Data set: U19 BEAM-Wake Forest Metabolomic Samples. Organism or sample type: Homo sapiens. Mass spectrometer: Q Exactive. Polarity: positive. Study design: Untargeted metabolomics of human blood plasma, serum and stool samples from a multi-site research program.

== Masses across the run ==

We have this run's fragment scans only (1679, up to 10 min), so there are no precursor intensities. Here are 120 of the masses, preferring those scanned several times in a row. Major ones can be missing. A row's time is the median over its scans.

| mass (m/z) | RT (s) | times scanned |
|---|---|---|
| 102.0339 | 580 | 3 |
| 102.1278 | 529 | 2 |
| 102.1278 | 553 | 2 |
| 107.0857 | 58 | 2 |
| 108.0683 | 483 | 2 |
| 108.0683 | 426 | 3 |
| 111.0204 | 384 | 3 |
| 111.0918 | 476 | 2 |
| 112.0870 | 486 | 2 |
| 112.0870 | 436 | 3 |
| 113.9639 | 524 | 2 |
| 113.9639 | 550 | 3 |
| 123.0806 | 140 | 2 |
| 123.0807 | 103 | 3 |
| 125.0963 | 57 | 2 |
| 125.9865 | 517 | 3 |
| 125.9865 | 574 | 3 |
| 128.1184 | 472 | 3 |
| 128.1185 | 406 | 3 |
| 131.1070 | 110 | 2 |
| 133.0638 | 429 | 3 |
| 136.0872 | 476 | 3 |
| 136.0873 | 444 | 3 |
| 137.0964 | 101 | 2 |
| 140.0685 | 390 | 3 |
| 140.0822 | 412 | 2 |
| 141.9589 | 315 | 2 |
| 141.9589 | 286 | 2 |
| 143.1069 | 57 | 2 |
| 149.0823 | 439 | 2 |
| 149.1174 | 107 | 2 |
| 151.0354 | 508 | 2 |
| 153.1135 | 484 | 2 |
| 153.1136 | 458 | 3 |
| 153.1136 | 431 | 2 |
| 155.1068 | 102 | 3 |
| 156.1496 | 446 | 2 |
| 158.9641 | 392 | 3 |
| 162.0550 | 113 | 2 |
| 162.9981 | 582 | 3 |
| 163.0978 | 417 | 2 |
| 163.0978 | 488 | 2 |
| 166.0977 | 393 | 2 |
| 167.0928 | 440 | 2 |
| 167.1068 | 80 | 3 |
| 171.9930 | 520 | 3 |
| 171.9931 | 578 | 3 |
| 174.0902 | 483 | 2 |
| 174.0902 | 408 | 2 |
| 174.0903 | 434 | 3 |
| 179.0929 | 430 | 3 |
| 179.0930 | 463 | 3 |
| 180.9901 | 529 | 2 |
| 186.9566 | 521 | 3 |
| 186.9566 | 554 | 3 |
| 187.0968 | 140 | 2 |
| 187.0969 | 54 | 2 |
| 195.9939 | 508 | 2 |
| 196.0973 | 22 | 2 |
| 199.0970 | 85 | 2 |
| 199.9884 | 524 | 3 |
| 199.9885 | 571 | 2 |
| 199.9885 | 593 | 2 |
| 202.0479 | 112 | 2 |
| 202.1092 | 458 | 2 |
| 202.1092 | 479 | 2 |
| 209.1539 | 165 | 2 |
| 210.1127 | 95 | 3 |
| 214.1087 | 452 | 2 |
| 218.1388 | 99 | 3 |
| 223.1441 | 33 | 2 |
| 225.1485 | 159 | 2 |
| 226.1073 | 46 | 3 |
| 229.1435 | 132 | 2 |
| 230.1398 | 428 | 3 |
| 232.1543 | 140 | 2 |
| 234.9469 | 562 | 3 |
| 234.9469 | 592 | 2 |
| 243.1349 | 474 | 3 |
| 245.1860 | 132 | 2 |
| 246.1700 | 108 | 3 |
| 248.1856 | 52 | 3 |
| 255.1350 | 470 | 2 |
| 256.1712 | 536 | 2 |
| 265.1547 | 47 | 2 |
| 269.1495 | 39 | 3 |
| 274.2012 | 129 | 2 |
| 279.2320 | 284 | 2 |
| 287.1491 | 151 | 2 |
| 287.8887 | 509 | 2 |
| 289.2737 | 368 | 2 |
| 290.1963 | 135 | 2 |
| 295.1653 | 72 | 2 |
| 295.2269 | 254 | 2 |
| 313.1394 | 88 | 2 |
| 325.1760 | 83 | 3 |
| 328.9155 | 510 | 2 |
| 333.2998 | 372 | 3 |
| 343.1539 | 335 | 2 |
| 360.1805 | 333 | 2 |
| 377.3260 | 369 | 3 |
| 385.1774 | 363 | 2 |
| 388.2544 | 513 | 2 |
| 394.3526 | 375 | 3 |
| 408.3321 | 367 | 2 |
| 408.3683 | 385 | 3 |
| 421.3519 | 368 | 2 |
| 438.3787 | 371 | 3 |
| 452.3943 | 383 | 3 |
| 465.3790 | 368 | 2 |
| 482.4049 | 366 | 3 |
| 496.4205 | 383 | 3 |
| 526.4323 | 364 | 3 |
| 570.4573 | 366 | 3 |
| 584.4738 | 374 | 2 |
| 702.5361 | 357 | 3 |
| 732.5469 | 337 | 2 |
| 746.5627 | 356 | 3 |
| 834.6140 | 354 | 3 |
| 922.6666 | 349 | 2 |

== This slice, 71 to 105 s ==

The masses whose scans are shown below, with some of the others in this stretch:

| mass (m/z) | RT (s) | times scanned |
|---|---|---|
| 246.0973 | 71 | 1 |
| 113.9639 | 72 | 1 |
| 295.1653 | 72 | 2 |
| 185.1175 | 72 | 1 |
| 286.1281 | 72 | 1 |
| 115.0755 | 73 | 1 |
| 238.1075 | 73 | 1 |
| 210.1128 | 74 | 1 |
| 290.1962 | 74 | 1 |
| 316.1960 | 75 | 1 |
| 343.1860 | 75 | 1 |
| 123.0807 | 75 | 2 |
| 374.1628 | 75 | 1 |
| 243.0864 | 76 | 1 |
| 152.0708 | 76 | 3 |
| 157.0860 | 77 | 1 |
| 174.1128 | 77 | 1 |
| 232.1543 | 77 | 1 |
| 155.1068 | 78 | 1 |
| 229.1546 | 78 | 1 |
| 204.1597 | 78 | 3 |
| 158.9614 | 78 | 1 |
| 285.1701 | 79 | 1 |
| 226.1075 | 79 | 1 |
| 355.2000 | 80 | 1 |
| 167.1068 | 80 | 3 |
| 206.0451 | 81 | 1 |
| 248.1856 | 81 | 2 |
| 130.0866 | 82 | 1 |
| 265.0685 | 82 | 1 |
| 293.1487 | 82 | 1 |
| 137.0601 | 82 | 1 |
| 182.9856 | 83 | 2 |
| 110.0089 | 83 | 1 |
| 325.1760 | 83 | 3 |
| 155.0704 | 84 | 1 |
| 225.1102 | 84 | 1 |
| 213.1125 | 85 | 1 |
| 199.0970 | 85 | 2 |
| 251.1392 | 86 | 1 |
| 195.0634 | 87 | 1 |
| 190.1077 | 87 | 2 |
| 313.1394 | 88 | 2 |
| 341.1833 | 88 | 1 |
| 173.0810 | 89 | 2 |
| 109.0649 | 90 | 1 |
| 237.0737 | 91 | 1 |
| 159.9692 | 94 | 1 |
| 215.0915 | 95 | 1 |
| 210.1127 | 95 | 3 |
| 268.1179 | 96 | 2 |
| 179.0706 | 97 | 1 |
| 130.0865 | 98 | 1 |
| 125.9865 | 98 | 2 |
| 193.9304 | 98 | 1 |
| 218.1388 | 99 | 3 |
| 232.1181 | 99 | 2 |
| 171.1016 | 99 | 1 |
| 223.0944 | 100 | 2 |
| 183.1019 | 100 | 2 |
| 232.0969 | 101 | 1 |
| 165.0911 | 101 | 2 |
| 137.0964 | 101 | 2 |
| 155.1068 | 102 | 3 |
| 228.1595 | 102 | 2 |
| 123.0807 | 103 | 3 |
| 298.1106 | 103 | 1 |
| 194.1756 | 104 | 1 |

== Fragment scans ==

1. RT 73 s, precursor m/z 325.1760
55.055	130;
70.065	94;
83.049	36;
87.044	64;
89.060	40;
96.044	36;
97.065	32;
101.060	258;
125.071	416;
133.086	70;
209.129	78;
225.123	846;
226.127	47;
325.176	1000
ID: C16H25N2O5+; most likely C16H24N2O5 as [M+H]+. No structure assigned. A better scan would help confirm this. Estimated probability 0.78.
Peak formulas, by exact mass:
- m/z 55.055 C4H7+
- m/z 70.065 C4H8N+
- m/z 83.049 C5H7O+
- m/z 87.044 C4H7O2+
- m/z 89.060 C4H9O2+
- m/z 96.044 C5H6NO+
- m/z 101.060 C5H9O2+
- m/z 125.071 C6H9N2O+
- m/z 133.086 C6H13O3+
- m/z 209.129 C11H17N2O2+
- m/z 225.123 C11H17N2O3+
- m/z 325.176 C16H25N2O5+ (precursor)

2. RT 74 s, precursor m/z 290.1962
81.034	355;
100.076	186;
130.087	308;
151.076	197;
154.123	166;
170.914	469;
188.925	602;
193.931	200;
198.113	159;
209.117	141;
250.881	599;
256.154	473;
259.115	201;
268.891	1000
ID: Tentative composition C14H28NO5+. Some main peaks are unassigned, so the spectrum may be mixed.

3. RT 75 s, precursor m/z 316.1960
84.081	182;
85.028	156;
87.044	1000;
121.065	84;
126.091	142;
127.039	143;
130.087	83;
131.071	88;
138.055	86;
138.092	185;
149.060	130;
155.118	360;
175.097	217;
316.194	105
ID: By mass alone: 138.092 C8H12NO+, 131.071 C6H11O3+, 130.087 C6H12NO2+, 127.039 C6H7O3+, 126.091 C7H12NO+, 87.044 C4H7O2+, 85.028 C4H5O2+, 84.081 C5H10N+. Commonly read as 84.081 (lysine or pipecolate immonium), though other structures fit.

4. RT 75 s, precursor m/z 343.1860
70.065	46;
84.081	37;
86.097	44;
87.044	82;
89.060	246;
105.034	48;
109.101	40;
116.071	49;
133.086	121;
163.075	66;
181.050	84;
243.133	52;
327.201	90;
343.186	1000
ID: Tentative composition C16H27N2O6+. A better scan would help confirm this. Estimated probability 0.79.
Peak formulas, by exact mass:
- m/z 70.065 C4H8N+
- m/z 84.081 C5H10N+
- m/z 86.097 C5H12N+
- m/z 87.044 C4H7O2+
- m/z 89.060 C4H9O2+
- m/z 105.034 C7H5O+
- m/z 109.101 C8H13+
- m/z 116.071 C5H10NO2+
- m/z 133.086 C6H13O3+
- m/z 163.075 C10H11O2+
- m/z 181.050 C9H9O4+
- m/z 243.133 C11H19N2O4+
- m/z 343.186 C16H27N2O6+ (precursor)

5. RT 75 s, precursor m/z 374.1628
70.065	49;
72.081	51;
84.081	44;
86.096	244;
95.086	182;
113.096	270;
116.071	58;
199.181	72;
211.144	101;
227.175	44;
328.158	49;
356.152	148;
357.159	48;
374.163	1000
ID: Tentative composition C20H25ClN3O2+. Estimated probability 0.58.
Peak formulas, by exact mass:
- m/z 70.065 C4H8N+
- m/z 72.081 C4H10N+
- m/z 84.081 C5H10N+
- m/z 86.096 C5H12N+
- m/z 95.086 C7H11+
- m/z 113.096 C7H13O+
- m/z 116.071 C5H10NO2+
- m/z 211.144 C11H19N2O2+
- m/z 328.158 C19H23ClN3+ (loss of CH2O2)
- m/z 356.152 C20H23ClN3O+ (loss of H2O)
- m/z 357.159 C20H24ClN3O+•
- m/z 374.163 C20H25ClN3O2+ (precursor)

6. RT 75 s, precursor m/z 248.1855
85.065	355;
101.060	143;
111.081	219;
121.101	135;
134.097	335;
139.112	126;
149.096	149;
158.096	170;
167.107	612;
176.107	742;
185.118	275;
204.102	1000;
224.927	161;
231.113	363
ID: The ion is C12H26NO4+. Some main peaks are unassigned, so the spectrum may be mixed.

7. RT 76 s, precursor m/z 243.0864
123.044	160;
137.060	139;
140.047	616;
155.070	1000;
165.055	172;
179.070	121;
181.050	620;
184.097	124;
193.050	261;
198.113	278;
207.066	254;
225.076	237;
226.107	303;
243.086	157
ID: Tentatively 2,3-dihydroxy-1-(4-hydroxy-3,5-dimethoxyphenyl)propan-1-one, COc1cc(C(=O)C(O)CO)cc(OC)c1O or a related isomer (C11H14O6, [M+H]+). Estimated probability 0.51.
Chance of each structure for C11H14O6 [M+H]+:
- 0.42 2,3-dihydroxy-1-(4-hydroxy-3,5-dimethoxyphenyl)propan-1-one, COc1cc(C(=O)C(O)CO)cc(OC)c1O
- 0.58 none of these
Peak formulas, by exact mass:
- m/z 123.044 C7H7O2+
- m/z 137.060 C8H9O2+
- m/z 140.047 C7H8O3+•
- m/z 155.070 C8H11O3+ (loss of C3H4O3)
- m/z 165.055 C9H9O3+ (loss of C2H6O3)
- m/z 179.070 C10H11O3+ (loss of CH2O2 + H2O)
- m/z 181.050 C9H9O4+ (loss of C2H6O2)
- m/z 193.050 C10H9O4+
- m/z 207.066 C11H11O4+ (loss of 2 H2O)
- m/z 225.076 C11H13O5+ (loss of H2O)
- m/z 243.086 C11H15O6+ (precursor)

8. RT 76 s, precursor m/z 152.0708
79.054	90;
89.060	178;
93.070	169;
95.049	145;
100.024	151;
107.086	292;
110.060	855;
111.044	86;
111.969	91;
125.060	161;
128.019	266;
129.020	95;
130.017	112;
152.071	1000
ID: Tentatively Acetaminophen, CC(=O)Nc1ccc(O)cc1 (C8H9NO2, [M+H]+). Estimated probability 0.58.
Chance of each structure for C8H9NO2 [M+H]+:
- 0.58 Acetaminophen, CC(=O)Nc1ccc(O)cc1
- 0.03 N-[(E)-2-(furan-3-yl)ethenyl]acetamide, CC(=O)NC=Cc1ccoc1
- 0.39 none of these
Peak formulas, by exact mass:
- m/z 79.054 C6H7+ (loss of C2H3NO2)
- m/z 93.070 C7H9+ (loss of CHNO2)
- m/z 95.049 C6H7O+ (loss of C2H3NO)
- m/z 110.060 C6H8NO+ (loss of C2H2O)
- m/z 111.044 C6H7O2+ (loss of C2H3N)
- m/z 125.060 C7H9O2+ (loss of HCN)
- m/z 152.071 C8H10NO2+ (precursor)

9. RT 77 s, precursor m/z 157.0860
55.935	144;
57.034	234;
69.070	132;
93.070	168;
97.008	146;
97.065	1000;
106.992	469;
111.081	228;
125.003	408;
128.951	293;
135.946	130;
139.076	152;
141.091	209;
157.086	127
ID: C8H13O3+; most likely C8H12O3 as [M+H]+. No structure assigned. Estimated probability 0.75.
Peak formulas, by exact mass:
- m/z 57.034 C3H5O+
- m/z 69.070 C5H9+ (loss of C3H4O3)
- m/z 93.070 C7H9+ (loss of CH2O2 + H2O)
- m/z 97.065 C6H9O+ (loss of C2H4O2)
- m/z 111.081 C7H11O+ (loss of CH2O2)
- m/z 139.076 C8H11O2+ (loss of H2O)
- m/z 157.086 C8H13O3+ (precursor)

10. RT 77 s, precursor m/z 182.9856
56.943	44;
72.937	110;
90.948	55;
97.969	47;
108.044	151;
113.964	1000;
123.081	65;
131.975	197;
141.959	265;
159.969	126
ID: Likely inorganic or metal-containing ion. Estimated probability 0.80.

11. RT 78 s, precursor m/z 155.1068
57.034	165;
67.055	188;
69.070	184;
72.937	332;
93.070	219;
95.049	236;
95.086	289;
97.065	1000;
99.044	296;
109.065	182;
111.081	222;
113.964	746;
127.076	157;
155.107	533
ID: C9H15O2+; most likely C9H14O2 as [M+H]+. No structure assigned. Estimated probability 0.87.
Peak formulas, by exact mass:
- m/z 57.034 C3H5O+ (loss of C6H10O)
- m/z 67.055 C5H7+ (loss of C4H8O2)
- m/z 69.070 C5H9+ (loss of C4H6O2)
- m/z 93.070 C7H9+ (loss of C2H6O2)
- m/z 95.049 C6H7O+ (loss of C3H8O)
- m/z 95.086 C7H11+ (loss of C2H4O2)
- m/z 97.065 C6H9O+ (loss of C3H6O)
- m/z 99.044 C5H7O2+ (loss of C4H8)
- m/z 109.065 C7H9O+ (loss of C2H6O)
- m/z 111.081 C7H11O+ (loss of C2H4O)
- m/z 127.076 C7H11O2+ (loss of C2H4)
- m/z 155.107 C9H15O2+ (precursor)

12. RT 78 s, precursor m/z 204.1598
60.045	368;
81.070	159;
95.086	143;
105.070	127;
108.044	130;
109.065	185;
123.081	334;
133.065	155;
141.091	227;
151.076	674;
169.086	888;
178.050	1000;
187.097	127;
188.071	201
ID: Tentative composition C10H22NO3+. A better scan would help confirm this. Some main peaks are unassigned, so the spectrum may be mixed.

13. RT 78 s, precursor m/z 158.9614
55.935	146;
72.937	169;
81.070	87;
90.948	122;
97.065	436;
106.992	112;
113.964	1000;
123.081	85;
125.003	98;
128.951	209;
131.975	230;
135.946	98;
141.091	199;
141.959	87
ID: Likely salt cluster ion. Estimated probability 0.80.

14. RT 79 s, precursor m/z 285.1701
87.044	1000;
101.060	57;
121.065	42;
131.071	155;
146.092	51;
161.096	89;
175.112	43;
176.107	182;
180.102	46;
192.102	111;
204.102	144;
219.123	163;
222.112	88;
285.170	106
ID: C15H25O5+; most likely C15H24O5 as [M+H]+. No structure assigned. Estimated probability 0.72.
Peak formulas, by exact mass:
- m/z 87.044 C4H7O2+
- m/z 101.060 C5H9O2+
- m/z 121.065 C8H9O+
- m/z 131.071 C6H11O3+
- m/z 175.112 C12H15O+
- m/z 219.123 C10H19O5+ (loss of C5H6)
- m/z 285.170 C15H25O5+ (precursor)

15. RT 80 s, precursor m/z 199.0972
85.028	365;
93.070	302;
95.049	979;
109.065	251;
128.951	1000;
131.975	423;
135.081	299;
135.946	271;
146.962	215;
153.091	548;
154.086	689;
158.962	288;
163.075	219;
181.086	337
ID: Neutral losses: H2O to 181.086, 2 H2O to 163.075, CH2O2 to 153.091, CH2O2 + H2O to 135.081. By mass alone: 154.086 C8H12NO2+, 153.091 C9H13O2+, 135.081 C9H11O+, 109.065 C7H9O+, 95.049 C6H7O+, 93.070 C7H9+, 85.028 C4H5O2+.

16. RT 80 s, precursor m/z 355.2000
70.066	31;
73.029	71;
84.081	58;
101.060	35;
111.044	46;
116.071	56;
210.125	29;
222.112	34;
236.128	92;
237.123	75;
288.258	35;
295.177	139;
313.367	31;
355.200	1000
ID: By mass alone: 116.071 C5H10NO2+, 111.044 C6H7O2+, 101.060 C5H9O2+, 84.081 C5H10N+, 73.029 C3H5O2+, 70.066 C4H8N+. Commonly read as 84.081 (lysine or pipecolate immonium), 70.066 (proline immonium), though other structures fit.

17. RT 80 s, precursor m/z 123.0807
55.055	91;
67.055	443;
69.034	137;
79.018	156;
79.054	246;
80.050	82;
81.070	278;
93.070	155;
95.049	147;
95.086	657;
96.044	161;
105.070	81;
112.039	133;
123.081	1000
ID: C8H11O+; most likely C8H10O as [M+H]+. No structure assigned. Estimated probability 0.82.
Peak formulas, by exact mass:
- m/z 55.055 C4H7+ (loss of C4H4O)
- m/z 67.055 C5H7+ (loss of C3H4O)
- m/z 69.034 C4H5O+ (loss of C4H6)
- m/z 79.018 C5H3O+ (loss of C3H8)
- m/z 79.054 C6H7+ (loss of C2H4O)
- m/z 81.070 C6H9+ (loss of C2H2O)
- m/z 93.070 C7H9+ (loss of CH2O)
- m/z 95.049 C6H7O+ (loss of C2H4)
- m/z 95.086 C7H11+ (loss of CO)
- m/z 105.070 C8H9+ (loss of H2O)
- m/z 123.081 C8H11O+ (precursor)

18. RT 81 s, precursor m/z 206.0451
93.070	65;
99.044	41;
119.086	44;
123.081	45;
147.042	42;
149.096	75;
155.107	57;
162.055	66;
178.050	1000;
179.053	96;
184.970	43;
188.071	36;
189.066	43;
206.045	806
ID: Tentatively xanthurenic acid, O=C(O)c1cc(O)c2cccc(O)c2n1 (C10H7NO4, [M+H]+). A better scan would help confirm this. Estimated probability 0.54.
Chance of each structure for C10H7NO4 [M+H]+:
- 0.54 xanthurenic acid, O=C(O)c1cc(O)c2cccc(O)c2n1
- 0.46 none of these
Peak formulas, by exact mass:
- m/z 162.055 C9H8NO2+ (loss of CO2)
- m/z 178.050 C9H8NO3+ (loss of CO)
- m/z 206.045 C10H8NO4+ (precursor)

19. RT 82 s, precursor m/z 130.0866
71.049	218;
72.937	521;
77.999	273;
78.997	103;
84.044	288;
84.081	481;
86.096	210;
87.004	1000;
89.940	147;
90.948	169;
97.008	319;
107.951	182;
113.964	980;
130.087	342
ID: C6H12NO2+; most likely C6H11NO2 as [M+H]+. No structure assigned. Some main peaks are unassigned, so the spectrum may be mixed.

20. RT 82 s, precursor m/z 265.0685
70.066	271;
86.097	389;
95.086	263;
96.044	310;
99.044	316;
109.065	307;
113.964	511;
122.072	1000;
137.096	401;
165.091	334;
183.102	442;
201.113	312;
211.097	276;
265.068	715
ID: By mass alone: 165.091 C10H13O2+, 137.096 C9H13O+, 122.072 C6H8N3+, 109.065 C7H9O+, 99.044 C5H7O2+, 96.044 C5H6NO+, 95.086 C7H11+, 86.097 C5H12N+, 70.066 C4H8N+. Commonly read as 86.097 (leucine or isoleucine immonium), 70.066 (proline immonium), though other structures fit.

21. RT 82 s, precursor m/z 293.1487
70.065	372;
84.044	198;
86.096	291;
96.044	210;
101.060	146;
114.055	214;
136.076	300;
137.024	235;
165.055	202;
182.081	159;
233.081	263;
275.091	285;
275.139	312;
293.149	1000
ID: Tentative composition C15H21N2O4+. Estimated probability 0.58.
Peak formulas, by exact mass:
- m/z 70.065 C4H8N+
- m/z 84.044 C4H6NO+
- m/z 86.096 C5H12N+
- m/z 96.044 C5H6NO+
- m/z 101.060 C5H9O2+
- m/z 114.055 C5H8NO2+
- m/z 136.076 C8H10NO+
- m/z 137.024 C7H5O3+
- m/z 165.055 C9H9O3+
- m/z 182.081 C9H12NO3+
- m/z 233.081 C13H13O4+ (loss of C2H8N2)
- m/z 275.139 C15H19N2O3+ (loss of H2O)
- m/z 293.149 C15H21N2O4+ (precursor)

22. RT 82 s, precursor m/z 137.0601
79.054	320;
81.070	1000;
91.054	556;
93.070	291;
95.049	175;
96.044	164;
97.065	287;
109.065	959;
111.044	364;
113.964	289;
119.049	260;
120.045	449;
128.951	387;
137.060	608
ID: Neutral losses: H2O to 119.049, CO to 109.065, CO2 to 93.070, CH2O2 to 91.054. Candidate ion formulas, none certain: C8H9O2+, score 0.72. Under C8H9O2+: peaks explained: 119.049 C8H7O+, 111.044 C6H7O2+, 109.065 C7H9O+, 95.049 C6H7O+, 93.070 C7H9+, 91.054 C7H7+, 81.070 C6H9+, 79.054 C6H7+. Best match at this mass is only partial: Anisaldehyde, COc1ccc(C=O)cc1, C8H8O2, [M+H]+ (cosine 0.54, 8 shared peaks).

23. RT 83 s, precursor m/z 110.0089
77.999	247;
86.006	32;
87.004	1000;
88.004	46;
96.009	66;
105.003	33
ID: Likely magnesium adduct ion: MgC3H4NO2+. Estimated probability 0.94.

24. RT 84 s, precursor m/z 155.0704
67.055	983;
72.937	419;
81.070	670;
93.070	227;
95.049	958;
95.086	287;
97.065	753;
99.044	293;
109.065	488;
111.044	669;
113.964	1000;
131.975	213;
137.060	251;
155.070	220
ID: The ion is C8H11O3+. Estimated probability 1.00.
Peak formulas, by exact mass:
- m/z 67.055 C5H7+ (loss of C3H4O3)
- m/z 81.070 C6H9+ (loss of C2H2O3)
- m/z 93.070 C7H9+ (loss of CH2O3)
- m/z 95.049 C6H7O+ (loss of C2H4O2)
- m/z 97.065 C6H9O+ (loss of C2H2O2)
- m/z 99.044 C5H7O2+ (loss of C3H4O)
- m/z 109.065 C7H9O+ (loss of CH2O2)
- m/z 111.044 C6H7O2+ (loss of C2H4O)
- m/z 137.060 C8H9O2+ (loss of H2O)
- m/z 155.070 C8H11O3+ (precursor)

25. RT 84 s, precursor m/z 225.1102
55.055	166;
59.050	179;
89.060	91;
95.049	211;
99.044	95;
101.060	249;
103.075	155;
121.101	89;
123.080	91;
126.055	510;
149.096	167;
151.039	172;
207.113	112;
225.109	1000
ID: C10H18NaO4+; most likely C10H18O4 as [M+Na]+. No structure assigned. A better scan would help confirm this. Estimated probability 0.77.
Peak formulas, by exact mass:
- m/z 55.055 C4H7+
- m/z 59.050 C3H7O+
- m/z 89.060 C4H9O2+
- m/z 95.049 C6H7O+
- m/z 99.044 C5H7O2+
- m/z 101.060 C5H9O2+
- m/z 103.075 C5H11O2+
- m/z 121.101 C9H13+
- m/z 123.080 C8H11O+
- m/z 149.096 C10H13O+
- m/z 225.109 C10H18NaO4+ (precursor)

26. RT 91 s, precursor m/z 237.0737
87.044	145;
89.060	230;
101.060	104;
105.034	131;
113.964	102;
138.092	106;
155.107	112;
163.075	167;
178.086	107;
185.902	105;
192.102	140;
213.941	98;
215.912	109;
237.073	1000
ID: By mass alone: 101.060 C5H9O2+, 89.060 C4H9O2+, 87.044 C4H7O2+. Commonly read as 89.060 (polyethylene glycol unit), though other structures fit.

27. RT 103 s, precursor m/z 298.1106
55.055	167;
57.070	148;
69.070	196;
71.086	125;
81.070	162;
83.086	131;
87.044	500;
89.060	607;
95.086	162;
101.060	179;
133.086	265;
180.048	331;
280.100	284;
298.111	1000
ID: C14H20NO4S+; most likely C14H19NO4S as [M+H]+. No structure assigned. Estimated probability 0.79.
Peak formulas, by exact mass:
- m/z 55.055 C4H7+
- m/z 57.070 C4H9+
- m/z 69.070 C5H9+
- m/z 71.086 C5H11+
- m/z 81.070 C6H9+
- m/z 83.086 C6H11+
- m/z 87.044 C4H7O2+
- m/z 95.086 C7H11+
- m/z 101.060 C5H9O2+
- m/z 180.048 C9H10NOS+
- m/z 280.100 C14H18NO3S+ (loss of H2O)
- m/z 298.111 C14H20NO4S+ (precursor)

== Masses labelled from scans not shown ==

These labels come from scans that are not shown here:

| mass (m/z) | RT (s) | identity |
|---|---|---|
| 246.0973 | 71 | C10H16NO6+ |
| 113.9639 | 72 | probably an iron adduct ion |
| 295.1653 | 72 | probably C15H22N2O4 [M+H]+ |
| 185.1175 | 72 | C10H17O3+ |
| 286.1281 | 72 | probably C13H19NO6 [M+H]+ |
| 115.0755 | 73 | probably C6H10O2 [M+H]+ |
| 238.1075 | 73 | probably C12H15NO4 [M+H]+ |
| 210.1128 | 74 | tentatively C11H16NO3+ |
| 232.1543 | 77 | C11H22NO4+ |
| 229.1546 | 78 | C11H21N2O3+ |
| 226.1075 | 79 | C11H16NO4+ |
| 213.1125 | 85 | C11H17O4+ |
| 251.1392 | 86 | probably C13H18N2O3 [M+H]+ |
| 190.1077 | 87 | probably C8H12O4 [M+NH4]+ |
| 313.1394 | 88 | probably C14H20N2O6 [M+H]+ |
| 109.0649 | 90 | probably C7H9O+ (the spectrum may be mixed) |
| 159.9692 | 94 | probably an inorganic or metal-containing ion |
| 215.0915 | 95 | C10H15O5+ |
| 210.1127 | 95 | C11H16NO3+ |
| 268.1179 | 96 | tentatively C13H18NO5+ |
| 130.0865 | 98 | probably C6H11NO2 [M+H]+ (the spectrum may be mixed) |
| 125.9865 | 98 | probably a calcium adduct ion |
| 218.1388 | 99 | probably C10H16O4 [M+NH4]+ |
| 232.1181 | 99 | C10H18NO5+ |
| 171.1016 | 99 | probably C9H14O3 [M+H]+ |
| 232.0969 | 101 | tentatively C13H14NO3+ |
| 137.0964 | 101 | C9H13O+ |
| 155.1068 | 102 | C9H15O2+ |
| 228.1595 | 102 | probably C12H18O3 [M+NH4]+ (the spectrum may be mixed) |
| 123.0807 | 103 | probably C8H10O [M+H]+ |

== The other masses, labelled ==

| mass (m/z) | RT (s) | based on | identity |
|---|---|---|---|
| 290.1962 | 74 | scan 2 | tentatively C14H28NO5+ (the spectrum may be mixed) |
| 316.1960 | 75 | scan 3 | not assigned |
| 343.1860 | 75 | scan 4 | tentatively C16H27N2O6+ |
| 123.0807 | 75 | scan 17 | probably C8H10O [M+H]+ |
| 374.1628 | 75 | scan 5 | tentatively C20H25ClN3O2+ |
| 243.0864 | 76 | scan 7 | tentatively 2,3-dihydroxy-1-(4-hydroxy-3,5-dimethoxyphenyl)propan-1-one or an isomer, C11H14O6 [M+H]+ |
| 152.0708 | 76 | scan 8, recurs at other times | tentatively Acetaminophen, C8H9NO2 [M+H]+ (perhaps background, or a peak's tail) |
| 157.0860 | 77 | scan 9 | probably C8H12O3 [M+H]+ |
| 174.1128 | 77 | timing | probably [M+NH4]+ of the molecule that gives 157.0860 (C8H12O3) |
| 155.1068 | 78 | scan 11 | probably C9H14O2 [M+H]+ |
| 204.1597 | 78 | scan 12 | tentatively C10H22NO3+ (the spectrum may be mixed) |
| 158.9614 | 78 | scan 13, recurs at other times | probably a salt cluster ion (perhaps background, or a peak's tail) |
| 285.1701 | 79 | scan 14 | probably C15H24O5 [M+H]+ |
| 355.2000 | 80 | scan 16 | not assigned |
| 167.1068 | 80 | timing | probably [M+H-2H2O]+ of the molecule that gives 225.1102 (C10H18O4) |
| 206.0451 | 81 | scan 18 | tentatively xanthurenic acid, C10H7NO4 [M+H]+ |
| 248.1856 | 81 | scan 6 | probably C12H26NO4+ (the spectrum may be mixed) |
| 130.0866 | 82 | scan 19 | probably C6H11NO2 [M+H]+ (the spectrum may be mixed) |
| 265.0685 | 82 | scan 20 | not assigned |
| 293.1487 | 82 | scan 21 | tentatively C15H21N2O4+ |
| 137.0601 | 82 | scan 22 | not assigned |
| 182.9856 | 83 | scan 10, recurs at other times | probably an inorganic or metal-containing ion (perhaps background, or a peak's tail) |
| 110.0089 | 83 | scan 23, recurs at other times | probably a magnesium adduct ion (perhaps background, or a peak's tail) |
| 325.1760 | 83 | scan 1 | probably C16H24N2O5 [M+H]+ |
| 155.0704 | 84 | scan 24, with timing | probably [M+H-H2O]+ of the molecule that gives 190.1077 (C8H12O4) |
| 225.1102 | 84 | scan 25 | probably C10H18O4 [M+Na]+ |
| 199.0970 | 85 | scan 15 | not assigned |
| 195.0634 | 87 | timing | probably [M+Na]+ of the molecule that gives 190.1077 (C8H12O4) |
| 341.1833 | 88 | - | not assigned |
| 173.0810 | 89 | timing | probably [M+H]+ of the molecule that gives 190.1077 (C8H12O4) |
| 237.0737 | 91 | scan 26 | not assigned |
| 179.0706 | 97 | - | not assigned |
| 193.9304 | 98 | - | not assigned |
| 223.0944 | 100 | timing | probably [M+Na]+ of the molecule that gives 218.1388 (C10H16O4) |
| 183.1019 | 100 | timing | probably [M+H-H2O]+ of the molecule that gives 218.1388 (C10H16O4) |
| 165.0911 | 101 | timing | probably [M+H-2H2O]+ of the molecule that gives 218.1388 (C10H16O4) |
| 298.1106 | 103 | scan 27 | probably C14H19NO4S [M+H]+ |
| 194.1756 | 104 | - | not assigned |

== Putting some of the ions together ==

- At 77 s, 2 masses probably come from one molecule, C8H12O3: 157.0860 [M+H]+ and 174.1128 [M+NH4]+.
- At 84 s, 2 masses probably come from one molecule, C10H18O4: 225.1102 [M+Na]+ and 167.1068 [M+H-2H2O]+.
- At 87 s, 4 masses probably come from one molecule, C8H12O4: 190.1077 [M+NH4]+, 173.0810 [M+H]+, 195.0634 [M+Na]+ and 155.0704 [M+H-H2O]+.
- At 99 s, 4 masses probably come from one molecule, C10H16O4: 218.1388 [M+NH4]+, 223.0944 [M+Na]+, 183.1019 [M+H-H2O]+ and 165.0911 [M+H-2H2O]+.